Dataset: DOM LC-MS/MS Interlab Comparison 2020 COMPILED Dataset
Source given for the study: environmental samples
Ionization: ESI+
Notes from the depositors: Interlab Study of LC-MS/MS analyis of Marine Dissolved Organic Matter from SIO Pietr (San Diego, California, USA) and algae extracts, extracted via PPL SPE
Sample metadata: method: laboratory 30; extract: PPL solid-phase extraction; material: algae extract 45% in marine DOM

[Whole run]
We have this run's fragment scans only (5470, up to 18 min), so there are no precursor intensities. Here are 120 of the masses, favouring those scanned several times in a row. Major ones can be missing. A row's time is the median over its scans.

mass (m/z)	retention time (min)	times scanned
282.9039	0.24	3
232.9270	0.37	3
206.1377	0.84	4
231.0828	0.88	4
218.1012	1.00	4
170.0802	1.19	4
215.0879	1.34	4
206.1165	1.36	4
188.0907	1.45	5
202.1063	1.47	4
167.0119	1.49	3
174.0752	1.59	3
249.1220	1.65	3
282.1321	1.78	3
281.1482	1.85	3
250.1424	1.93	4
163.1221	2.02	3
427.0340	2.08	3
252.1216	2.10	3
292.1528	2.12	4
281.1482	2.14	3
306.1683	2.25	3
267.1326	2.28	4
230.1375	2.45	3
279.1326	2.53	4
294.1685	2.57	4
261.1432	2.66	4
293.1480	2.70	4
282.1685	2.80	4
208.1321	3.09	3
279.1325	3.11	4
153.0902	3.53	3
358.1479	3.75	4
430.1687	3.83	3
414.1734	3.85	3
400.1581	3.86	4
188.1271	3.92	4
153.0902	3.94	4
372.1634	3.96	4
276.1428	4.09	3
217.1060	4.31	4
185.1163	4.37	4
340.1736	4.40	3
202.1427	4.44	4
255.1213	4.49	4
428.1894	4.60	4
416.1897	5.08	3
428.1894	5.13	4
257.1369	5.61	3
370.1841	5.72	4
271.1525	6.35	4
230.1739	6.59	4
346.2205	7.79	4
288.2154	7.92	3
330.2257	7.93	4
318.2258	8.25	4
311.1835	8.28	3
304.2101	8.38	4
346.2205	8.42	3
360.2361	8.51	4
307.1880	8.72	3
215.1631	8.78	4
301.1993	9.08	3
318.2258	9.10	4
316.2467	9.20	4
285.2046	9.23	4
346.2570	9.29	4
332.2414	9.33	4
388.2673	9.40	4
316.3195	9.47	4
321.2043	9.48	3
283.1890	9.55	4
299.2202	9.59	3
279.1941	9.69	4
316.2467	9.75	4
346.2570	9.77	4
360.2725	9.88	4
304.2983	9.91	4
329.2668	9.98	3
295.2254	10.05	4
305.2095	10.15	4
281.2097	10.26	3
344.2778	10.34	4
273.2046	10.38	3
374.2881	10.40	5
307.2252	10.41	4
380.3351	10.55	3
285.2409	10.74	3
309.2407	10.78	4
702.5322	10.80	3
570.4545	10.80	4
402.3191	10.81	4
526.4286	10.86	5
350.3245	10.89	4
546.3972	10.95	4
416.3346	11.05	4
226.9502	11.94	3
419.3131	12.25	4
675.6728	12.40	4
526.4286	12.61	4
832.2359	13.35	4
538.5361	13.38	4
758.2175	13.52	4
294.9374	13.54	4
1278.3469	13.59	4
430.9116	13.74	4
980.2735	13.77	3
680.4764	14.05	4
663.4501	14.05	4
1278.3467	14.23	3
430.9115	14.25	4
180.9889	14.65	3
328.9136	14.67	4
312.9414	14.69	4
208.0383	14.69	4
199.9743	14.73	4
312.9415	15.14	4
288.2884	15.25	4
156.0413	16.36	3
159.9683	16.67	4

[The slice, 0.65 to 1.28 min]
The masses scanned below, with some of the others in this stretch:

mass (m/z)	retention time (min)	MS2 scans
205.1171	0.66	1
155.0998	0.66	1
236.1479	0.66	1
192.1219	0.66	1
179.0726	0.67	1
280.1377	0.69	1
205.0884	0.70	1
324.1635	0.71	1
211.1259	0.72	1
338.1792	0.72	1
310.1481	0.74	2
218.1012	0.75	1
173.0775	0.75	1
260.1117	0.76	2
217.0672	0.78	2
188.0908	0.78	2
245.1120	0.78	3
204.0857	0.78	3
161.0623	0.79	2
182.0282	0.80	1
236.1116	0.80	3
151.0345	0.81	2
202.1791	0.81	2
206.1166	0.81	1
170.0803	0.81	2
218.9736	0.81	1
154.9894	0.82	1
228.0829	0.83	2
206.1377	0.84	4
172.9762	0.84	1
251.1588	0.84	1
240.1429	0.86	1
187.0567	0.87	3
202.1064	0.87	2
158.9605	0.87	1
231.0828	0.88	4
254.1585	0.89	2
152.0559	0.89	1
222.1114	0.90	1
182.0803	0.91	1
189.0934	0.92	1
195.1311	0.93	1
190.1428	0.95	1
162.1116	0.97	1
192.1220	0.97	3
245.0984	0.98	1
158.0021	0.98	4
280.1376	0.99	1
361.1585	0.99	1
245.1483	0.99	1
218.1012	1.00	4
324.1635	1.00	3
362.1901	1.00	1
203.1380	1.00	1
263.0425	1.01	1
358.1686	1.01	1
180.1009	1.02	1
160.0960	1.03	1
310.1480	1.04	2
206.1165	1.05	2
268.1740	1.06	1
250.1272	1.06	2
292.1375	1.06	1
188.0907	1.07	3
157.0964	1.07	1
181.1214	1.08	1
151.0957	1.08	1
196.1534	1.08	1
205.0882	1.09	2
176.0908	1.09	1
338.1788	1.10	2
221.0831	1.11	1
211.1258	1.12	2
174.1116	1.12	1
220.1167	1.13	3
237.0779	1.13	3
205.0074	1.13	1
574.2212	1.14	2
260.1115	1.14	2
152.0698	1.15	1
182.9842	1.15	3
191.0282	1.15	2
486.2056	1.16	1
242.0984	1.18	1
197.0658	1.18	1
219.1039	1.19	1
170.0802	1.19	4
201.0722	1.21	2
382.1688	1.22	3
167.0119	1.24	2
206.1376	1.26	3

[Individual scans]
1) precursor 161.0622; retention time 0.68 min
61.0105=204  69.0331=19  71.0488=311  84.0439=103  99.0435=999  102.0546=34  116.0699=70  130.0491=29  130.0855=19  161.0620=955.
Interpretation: Tentative composition C7H13O2S+. Confidence 0.84.
Annotated peaks: 61.0105 C2H5S+ (loss of C5H8O2); 71.0488 C4H7O+ (loss of C3H6OS); 99.0435 C5H7O2+ (loss of C2H6S); 161.0620 precursor
Ranked candidates for C7H13O2S [M]+: [(E)-4-methoxy-4-oxobut-2-enyl]-dimethylsulfanium, COC(=O)C=CC[S+](C)C 10%; C=C(C[S+](C)C)C(=O)OC (in silico) 5%; CC(=O)C(=O)CC[S+](C)C (in silico) 4%; not listed 81%

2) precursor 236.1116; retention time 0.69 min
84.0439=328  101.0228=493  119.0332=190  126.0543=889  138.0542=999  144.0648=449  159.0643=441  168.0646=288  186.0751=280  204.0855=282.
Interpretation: [M+H]+ of C9H17NO6; probably Methyl 2-acetamido-2-deoxy-glucopyranoside, COC1OC(CO)C(O)C(O)C1NC(C)=O or a near isomer. Confidence 0.74. Likely class: Organooxygen compounds.
Annotated peaks: 84.0439 C4H6NO+ (loss of C5H12O5); 101.0228 C4H5O3+ (loss of C5H13NO3); 119.0332 C4H7O4+ (loss of C5H11NO2); 126.0543 C6H8NO2+; 138.0542 C7H8NO2+; 144.0648 C6H10NO3+ (loss of C3H8O3); 159.0643 C7H11O4+ (loss of C2H7NO2); 168.0646 C8H10NO3+; 186.0751 C8H12NO4+; 204.0855 C8H14NO5+ (loss of CH4O)

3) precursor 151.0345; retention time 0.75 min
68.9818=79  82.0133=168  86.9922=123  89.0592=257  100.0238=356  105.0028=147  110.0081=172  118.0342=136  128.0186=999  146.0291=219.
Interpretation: Reads as magnesium adduct ion (MgC5H7N2O2+). A better scan would help confirm this. Confidence 0.77.

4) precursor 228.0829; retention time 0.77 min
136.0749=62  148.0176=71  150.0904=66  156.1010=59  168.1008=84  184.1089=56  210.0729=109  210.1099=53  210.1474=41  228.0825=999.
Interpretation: Tentative composition C8H15NNaO5+. A better scan would help confirm this.

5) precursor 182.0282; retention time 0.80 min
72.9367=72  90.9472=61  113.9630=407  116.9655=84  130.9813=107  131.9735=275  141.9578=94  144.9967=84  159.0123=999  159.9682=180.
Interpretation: Likely inorganic or metal-containing ion. A better scan would help confirm this. Confidence 0.78.

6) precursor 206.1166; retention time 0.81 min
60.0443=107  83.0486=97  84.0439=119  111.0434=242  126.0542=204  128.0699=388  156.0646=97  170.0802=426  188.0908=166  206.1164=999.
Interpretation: Ion formula C12H16NO2+; adduct and structure open. Confidence 0.97.
Annotated peaks: 60.0443 C2H6NO+ (loss of C10H10O); 83.0486 C5H7O+ (loss of C7H9NO); 84.0439 C4H6NO+ (loss of C8H10O); 111.0434 C6H7O2+ (loss of C6H9N); 126.0542 C6H8NO2+ (loss of C6H8); 128.0699 C6H10NO2+ (loss of C6H6); 206.1164 precursor

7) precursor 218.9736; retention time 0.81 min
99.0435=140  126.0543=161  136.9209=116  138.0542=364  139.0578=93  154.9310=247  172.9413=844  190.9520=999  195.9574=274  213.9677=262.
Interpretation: Likely inorganic or metal-containing ion. A better scan would help confirm this. Confidence 0.78.

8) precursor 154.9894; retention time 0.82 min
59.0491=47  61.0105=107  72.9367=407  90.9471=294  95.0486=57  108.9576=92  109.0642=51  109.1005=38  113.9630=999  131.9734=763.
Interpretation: Likely inorganic or metal-containing ion. Confidence 0.80.

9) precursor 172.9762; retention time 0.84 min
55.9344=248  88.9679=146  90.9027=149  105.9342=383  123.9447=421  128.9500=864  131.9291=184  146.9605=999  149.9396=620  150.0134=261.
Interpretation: Likely inorganic or metal-containing ion. Confidence 0.80.

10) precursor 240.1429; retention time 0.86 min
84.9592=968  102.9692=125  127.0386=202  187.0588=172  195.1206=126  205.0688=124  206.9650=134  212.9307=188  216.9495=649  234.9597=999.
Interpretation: Tentative composition C9H22NO6+. This spectrum alone may not be enough to confirm it.

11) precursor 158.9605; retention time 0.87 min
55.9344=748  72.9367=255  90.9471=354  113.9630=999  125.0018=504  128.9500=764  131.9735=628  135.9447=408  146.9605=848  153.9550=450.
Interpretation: Likely inorganic or metal-containing ion. Confidence 0.80.

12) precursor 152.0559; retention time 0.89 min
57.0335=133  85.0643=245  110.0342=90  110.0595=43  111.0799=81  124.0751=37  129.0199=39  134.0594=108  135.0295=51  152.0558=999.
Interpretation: Ion formula C5H6N5O+; adduct and structure open. A better scan would help confirm this.

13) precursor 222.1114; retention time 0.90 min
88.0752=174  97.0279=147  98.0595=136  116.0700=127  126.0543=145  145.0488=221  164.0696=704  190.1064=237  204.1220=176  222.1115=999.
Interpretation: Tentative composition C12H16NO3+. Confidence 0.51.
Annotated peaks: 88.0752 C4H10NO+ (loss of C8H6O2); 97.0279 C5H5O2+ (loss of C7H11NO); 98.0595 C5H8NO+ (loss of C7H8O2); 116.0700 C5H10NO2+ (loss of C7H6O); 126.0543 C6H8NO2+ (loss of C6H8O); 164.0696 C9H10NO2+ (loss of C3H6O); 222.1115 precursor

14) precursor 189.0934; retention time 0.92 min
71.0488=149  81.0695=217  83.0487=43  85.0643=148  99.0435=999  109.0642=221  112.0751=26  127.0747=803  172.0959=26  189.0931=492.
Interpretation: Tentative composition C9H17O2S+. Confidence 0.75.
Annotated peaks: 71.0488 C4H7O+ (loss of C5H10OS); 81.0695 C6H9+ (loss of C3H8O2S); 83.0487 C5H7O+ (loss of C4H10OS); 85.0643 C5H9O+ (loss of C4H8OS); 99.0435 C5H7O2+ (loss of C4H10S); 109.0642 C7H9O+; 127.0747 C7H11O2+ (loss of C2H6S); 189.0931 precursor

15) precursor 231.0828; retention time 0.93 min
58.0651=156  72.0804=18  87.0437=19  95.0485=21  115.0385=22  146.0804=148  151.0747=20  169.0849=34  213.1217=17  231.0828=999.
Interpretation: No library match. No confident formula. Low-mass fragments fit 95.0485 C6H7O+, 87.0437 C4H7O2+.

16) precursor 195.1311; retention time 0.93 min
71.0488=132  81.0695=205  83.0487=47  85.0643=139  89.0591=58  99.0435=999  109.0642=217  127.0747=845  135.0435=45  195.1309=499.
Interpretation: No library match. No confident formula.

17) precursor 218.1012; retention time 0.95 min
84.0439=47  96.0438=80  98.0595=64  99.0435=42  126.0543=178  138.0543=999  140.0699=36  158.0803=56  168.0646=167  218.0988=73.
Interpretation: [M+H-H2O]+ of C9H17NO6; a weak lead is COC1C(CO)OC(O)C(NC(C)=O)C1O or something close to it. Confidence 0.50. Likely class: Organooxygen compounds.
Annotated peaks: 84.0439 C4H6NO+ (loss of C5H10O4); 96.0438 C5H6NO+ (loss of C4H10O4); 98.0595 C5H8NO+ (loss of C4H8O4); 99.0435 C5H7O2+ (loss of C4H9NO3); 126.0543 C6H8NO2+ (loss of C3H8O3); 138.0543 C7H8NO2+; 158.0803 C7H12NO3+ (loss of C2H4O2); 168.0646 C8H10NO3+; 218.0988 precursor
Ranked candidates for C9H17NO6 [M+H-H2O]+: COC1C(CO)OC(O)C(NC(C)=O)C1O 16%; COC1C(O)C(CO)OC(O)C1NC(C)=O 16%; COCC1OC(O)C(NC(C)=O)C(O)C1O 9%; Methyl 2-acetamido-2-deoxy-glucopyranoside, COC1OC(CO)C(O)C(O)C1NC(C)=O 7%; not listed 52%

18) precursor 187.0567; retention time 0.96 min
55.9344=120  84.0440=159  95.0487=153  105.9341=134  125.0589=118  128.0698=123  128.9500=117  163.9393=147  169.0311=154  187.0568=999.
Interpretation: Tentative composition C6H12NaO5+. A better scan would help confirm this.

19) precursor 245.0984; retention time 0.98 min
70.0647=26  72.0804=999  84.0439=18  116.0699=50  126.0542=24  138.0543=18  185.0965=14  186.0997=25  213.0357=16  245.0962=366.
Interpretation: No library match. No confident formula. Low-mass fragments fit 116.0699 C5H10NO2+.

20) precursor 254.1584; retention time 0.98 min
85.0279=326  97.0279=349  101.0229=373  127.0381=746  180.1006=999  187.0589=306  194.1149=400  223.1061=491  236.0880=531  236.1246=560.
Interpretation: Tentative composition C10H24NO6+. Confidence 0.53.
Annotated peaks: 85.0279 C4H5O2+; 97.0279 C5H5O2+; 101.0229 C4H5O3+; 127.0381 C6H7O3+

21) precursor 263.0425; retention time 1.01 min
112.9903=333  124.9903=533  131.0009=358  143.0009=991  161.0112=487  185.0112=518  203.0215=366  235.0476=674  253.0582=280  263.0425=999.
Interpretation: Reads as calcium adduct ion (CaC8H15O7+). Confidence 0.76.

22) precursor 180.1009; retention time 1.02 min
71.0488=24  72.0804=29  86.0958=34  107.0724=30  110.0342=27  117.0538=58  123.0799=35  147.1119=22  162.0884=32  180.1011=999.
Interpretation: Ion formula C10H14NO2+; adduct and structure open.

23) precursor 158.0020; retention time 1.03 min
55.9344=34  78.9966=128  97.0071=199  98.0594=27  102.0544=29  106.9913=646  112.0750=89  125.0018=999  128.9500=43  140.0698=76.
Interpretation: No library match. No confident formula.

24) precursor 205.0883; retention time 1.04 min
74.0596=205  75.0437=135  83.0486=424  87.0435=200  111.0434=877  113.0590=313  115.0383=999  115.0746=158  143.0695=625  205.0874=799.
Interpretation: Tentative composition C9H17O3S+. Confidence 0.60.
Annotated peaks: 75.0437 C3H7O2+ (loss of C6H10OS); 83.0486 C5H7O+ (loss of C4H10O2S); 87.0435 C4H7O2+ (loss of C5H10OS); 111.0434 C6H7O2+; 113.0590 C6H9O2+ (loss of C3H8OS); 115.0383 C5H7O3+ (loss of C4H10S); 115.0746 C6H11O2+ (loss of C3H6OS); 143.0695 C7H11O3+ (loss of C2H6S); 205.0874 precursor
Ranked candidates for C9H17O3S [M]+: COC(=O)CCC(=O)CC[S+](C)C (in silico) 14%; not listed 86%

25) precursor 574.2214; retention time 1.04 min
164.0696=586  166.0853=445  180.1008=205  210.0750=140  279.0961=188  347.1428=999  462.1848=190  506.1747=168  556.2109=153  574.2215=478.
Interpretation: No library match. Candidate ion formulas, none certain: C24H36N3O13+, score 0.43. Losses from the precursor: H2O to 556.2109. Low-mass fragments fit 166.0853 C9H12NO2+.

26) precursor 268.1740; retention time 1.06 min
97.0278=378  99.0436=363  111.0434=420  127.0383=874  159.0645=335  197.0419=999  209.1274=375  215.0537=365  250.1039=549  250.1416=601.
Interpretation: Tentative composition C11H26NO6+. This spectrum alone may not be enough to confirm it.

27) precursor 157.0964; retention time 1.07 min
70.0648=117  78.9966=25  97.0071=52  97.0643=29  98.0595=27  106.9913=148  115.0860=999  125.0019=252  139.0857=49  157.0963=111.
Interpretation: C7H13N2O2+; most likely C7H12N2O2 as [M+H]+. No structure assigned. Confidence 0.81.
Annotated peaks: 70.0648 C4H8N+ (loss of C3H5NO2); 115.0860 C5H11N2O+ (loss of C2H2O); 139.0857 C7H11N2O+ (loss of H2O); 157.0963 precursor
Ranked candidates for C7H12N2O2 [M+H]+: CC(=O)NC1CCCNC1=O 33%; not listed 67%

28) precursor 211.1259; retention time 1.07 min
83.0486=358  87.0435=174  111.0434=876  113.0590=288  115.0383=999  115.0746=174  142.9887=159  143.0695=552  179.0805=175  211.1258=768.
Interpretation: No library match. No confident formula.

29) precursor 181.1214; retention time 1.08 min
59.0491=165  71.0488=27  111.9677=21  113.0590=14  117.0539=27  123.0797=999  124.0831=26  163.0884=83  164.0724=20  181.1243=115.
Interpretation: C11H17O2+; most likely C11H16O2 as [M+H]+. No structure assigned. Confidence 0.88.
Annotated peaks: 59.0491 C3H7O+ (loss of C8H10O); 123.0797 C8H11O+ (loss of C3H6O)

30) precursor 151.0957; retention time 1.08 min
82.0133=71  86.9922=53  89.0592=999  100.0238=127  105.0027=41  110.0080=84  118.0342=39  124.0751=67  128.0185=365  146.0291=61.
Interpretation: Likely Triethylene glycol, OCCOCCOCCO (C6H14O4, [M+H]+). Confidence 0.76. Likely class: Organooxygen compounds.
Annotated peaks: 89.0592 C4H9O2+ (*CCOCCO)
Ranked candidates for C6H14O4 [M+H]+: Triethylene glycol, OCCOCCOCCO 76%; not listed 24%

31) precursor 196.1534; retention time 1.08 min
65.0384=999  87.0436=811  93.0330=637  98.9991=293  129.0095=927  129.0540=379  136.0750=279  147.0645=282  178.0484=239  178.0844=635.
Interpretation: Tentative composition C8H22NO4+. This spectrum alone may not be enough to confirm it.

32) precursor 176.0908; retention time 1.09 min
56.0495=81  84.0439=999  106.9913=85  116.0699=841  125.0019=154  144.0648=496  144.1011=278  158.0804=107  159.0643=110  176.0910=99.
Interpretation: [M+H]+ of C7H13NO4; best candidate, uncertain: dimethyl 2-aminopentanedioate, COC(=O)CCC(N)C(=O)OC. Confidence 0.68. Likely class: Carboxylic acids and derivatives.
Annotated peaks: 56.0495 C3H6N+ (loss of C4H8O4); 84.0439 C4H6NO+ (loss of C3H8O3); 116.0699 C5H10NO2+ (loss of C2H4O2); 144.0648 C6H10NO3+ (loss of CH4O); 158.0804 C7H12NO3+ (loss of H2O); 159.0643 C7H11O4+ (loss of NH3); 176.0910 precursor
Ranked candidates for C7H13NO4 [M+H]+: dimethyl 2-aminopentanedioate, COC(=O)CCC(N)C(=O)OC 68%; not listed 32%

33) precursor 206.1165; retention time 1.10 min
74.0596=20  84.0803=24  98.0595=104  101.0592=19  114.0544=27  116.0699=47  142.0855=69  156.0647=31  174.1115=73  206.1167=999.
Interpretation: C12H16NO2+; most likely C12H15NO2 as [M+H]+. No structure assigned. Confidence 0.85.
Annotated peaks: 74.0596 C3H8NO+ (loss of C9H8O); 84.0803 C5H10N+ (loss of C7H6O2); 98.0595 C5H8NO+ (loss of C7H8O); 101.0592 C5H9O2+ (loss of C7H7N); 114.0544 C5H8NO2+ (loss of C7H8); 116.0699 C5H10NO2+ (loss of C7H6); 142.0855 C7H12NO2+ (loss of C5H4); 206.1167 precursor

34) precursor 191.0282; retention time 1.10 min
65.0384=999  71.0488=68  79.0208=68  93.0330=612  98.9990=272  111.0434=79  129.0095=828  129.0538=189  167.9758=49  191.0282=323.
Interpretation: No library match. Candidate ion formulas, none certain: C7H12O2PS+, score 0.08. Low-mass fragments fit 65.0384 C5H5+.

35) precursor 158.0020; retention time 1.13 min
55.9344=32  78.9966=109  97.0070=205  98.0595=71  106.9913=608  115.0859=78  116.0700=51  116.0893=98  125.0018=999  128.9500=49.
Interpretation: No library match. No confident formula.

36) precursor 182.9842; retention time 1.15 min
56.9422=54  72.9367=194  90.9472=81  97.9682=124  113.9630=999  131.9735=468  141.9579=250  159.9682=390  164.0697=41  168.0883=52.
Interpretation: Likely inorganic or metal-containing ion. Confidence 0.80.

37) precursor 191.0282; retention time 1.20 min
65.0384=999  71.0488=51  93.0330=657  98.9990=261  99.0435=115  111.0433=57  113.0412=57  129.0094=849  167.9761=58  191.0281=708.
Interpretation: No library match. Candidate ion formulas, none certain: C7H12O2PS+, score 0.08; C8H12ClOS+, score 0.08. Low-mass fragments fit 65.0384 C5H5+.

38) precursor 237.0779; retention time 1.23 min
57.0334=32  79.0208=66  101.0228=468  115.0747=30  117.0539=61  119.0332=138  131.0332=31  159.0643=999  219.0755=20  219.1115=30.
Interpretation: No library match. Candidate ion formulas, none certain: C9H17O5S+, score 0.85. If right, neutral C9H16O5S, [M+H]+. Assuming C9H17O5S+: assigned product ions: 159.0643 C7H11O4+, 119.0332 C4H7O4+, 117.0539 C5H9O3+, 101.0228 C4H5O3+, 79.0208 C2H7OS+.

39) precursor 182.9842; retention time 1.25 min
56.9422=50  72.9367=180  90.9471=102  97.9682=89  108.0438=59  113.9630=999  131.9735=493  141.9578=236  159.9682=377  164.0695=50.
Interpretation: Likely inorganic or metal-containing ion. Confidence 0.80.

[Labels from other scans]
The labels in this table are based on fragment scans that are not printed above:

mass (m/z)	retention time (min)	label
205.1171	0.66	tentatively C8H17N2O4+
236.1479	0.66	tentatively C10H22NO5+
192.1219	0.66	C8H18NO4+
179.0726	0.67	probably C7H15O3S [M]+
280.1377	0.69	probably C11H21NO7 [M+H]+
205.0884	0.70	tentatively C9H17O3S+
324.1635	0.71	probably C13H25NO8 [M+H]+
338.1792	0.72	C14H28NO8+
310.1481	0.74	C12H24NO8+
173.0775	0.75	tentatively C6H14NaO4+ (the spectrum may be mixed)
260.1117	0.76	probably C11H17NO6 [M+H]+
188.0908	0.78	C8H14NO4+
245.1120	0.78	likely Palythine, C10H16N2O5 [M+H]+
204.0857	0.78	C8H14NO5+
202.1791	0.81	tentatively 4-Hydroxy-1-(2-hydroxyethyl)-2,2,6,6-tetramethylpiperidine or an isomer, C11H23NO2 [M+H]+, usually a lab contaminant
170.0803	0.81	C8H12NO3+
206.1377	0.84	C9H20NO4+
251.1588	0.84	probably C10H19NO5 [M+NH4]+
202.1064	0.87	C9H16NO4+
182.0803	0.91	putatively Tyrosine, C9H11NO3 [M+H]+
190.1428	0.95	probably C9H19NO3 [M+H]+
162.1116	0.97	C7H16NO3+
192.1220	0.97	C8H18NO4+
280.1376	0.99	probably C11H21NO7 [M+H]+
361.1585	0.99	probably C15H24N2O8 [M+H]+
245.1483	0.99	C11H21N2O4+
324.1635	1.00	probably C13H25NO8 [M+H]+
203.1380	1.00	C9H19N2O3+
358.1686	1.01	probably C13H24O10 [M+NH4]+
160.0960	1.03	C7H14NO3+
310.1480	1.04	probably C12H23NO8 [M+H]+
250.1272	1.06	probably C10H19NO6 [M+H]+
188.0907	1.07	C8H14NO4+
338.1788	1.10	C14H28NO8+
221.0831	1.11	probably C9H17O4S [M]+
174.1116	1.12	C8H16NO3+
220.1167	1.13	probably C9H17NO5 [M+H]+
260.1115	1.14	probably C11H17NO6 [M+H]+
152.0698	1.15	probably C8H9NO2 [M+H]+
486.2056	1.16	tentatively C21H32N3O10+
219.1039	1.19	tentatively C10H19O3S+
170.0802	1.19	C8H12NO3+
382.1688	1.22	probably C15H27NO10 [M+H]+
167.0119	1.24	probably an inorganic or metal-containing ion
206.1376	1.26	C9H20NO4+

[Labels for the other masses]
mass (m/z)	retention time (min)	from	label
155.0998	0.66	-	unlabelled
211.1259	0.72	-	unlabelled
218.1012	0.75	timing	probably [M+H-H2O]+ of the molecule that gives 236.1116 (likely Methyl 2-acetamido-2-deoxy-glucopyranoside or an isomer)
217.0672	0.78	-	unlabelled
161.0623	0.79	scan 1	tentatively C7H13O2S+
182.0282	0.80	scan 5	probably an inorganic or metal-containing ion
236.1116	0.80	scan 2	likely Methyl 2-acetamido-2-deoxy-glucopyranoside or an isomer, C9H17NO6 [M+H]+
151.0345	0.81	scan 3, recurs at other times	probably a magnesium adduct ion (perhaps background, or a peak's tail)
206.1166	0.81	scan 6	C12H16NO2+
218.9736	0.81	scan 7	probably an inorganic or metal-containing ion
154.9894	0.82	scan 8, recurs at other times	probably an inorganic or metal-containing ion (perhaps background, or a peak's tail)
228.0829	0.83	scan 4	tentatively C8H15NNaO5+
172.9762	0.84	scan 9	probably an inorganic or metal-containing ion
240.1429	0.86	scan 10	tentatively C9H22NO6+
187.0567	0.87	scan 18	tentatively C6H12NaO5+
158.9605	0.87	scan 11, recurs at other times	probably an inorganic or metal-containing ion (perhaps background, or a peak's tail)
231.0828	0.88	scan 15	unlabelled
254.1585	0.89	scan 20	tentatively C10H24NO6+
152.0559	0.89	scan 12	probably C5H6N5O+
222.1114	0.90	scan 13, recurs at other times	tentatively C12H16NO3+ (perhaps background, or a peak's tail)
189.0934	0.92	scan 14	tentatively C9H17O2S+
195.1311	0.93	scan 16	unlabelled
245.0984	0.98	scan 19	unlabelled
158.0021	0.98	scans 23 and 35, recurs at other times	unlabelled (perhaps background, or a peak's tail)
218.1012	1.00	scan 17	tentatively COC1C(CO)OC(O)C(NC(C)=O)C1O or an isomer, C9H17NO6 [M+H-H2O]+
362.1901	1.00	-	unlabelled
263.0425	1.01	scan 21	probably a calcium adduct ion
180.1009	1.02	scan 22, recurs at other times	probably C10H14NO2+ (perhaps background, or a peak's tail)
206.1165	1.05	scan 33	probably C12H15NO2 [M+H]+
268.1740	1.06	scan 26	tentatively C11H26NO6+
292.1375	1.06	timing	probably [M+H-H2O]+ of the molecule that gives 310.1480 (C12H23NO8)
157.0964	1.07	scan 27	probably C7H12N2O2 [M+H]+
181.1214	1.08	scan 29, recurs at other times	probably C11H16O2 [M+H]+ (perhaps background, or a peak's tail)
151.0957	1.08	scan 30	likely Triethylene glycol, C6H14O4 [M+H]+, usually a lab contaminant
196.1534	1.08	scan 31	tentatively C8H22NO4+
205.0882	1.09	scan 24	tentatively C9H17O3S+
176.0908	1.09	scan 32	tentatively dimethyl 2-aminopentanedioate, C7H13NO4 [M+H]+
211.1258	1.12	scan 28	unlabelled
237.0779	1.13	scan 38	unlabelled
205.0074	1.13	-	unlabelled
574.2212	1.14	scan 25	unlabelled
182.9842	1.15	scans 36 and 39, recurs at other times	probably an inorganic or metal-containing ion (perhaps background, or a peak's tail)
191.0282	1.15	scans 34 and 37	unlabelled
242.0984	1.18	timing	probably [M+Na]+ of the molecule that gives 220.1167 (C9H17NO5)
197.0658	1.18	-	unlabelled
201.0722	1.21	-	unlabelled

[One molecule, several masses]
- At 0.80 min, 2 masses probably come from one molecule, likely Methyl 2-acetamido-2-deoxy-glucopyranoside or an isomer (C9H17NO6): 236.1116 [M+H]+ and 218.1012 [M+H-H2O]+.
- At 1.04 min, 2 masses probably come from one molecule, C12H23NO8: 310.1480 [M+H]+ and 292.1375 [M+H-H2O]+.
- At 1.13 min, 2 masses probably come from one molecule, C9H17NO5: 220.1167 [M+H]+ and 242.0984 [M+Na]+.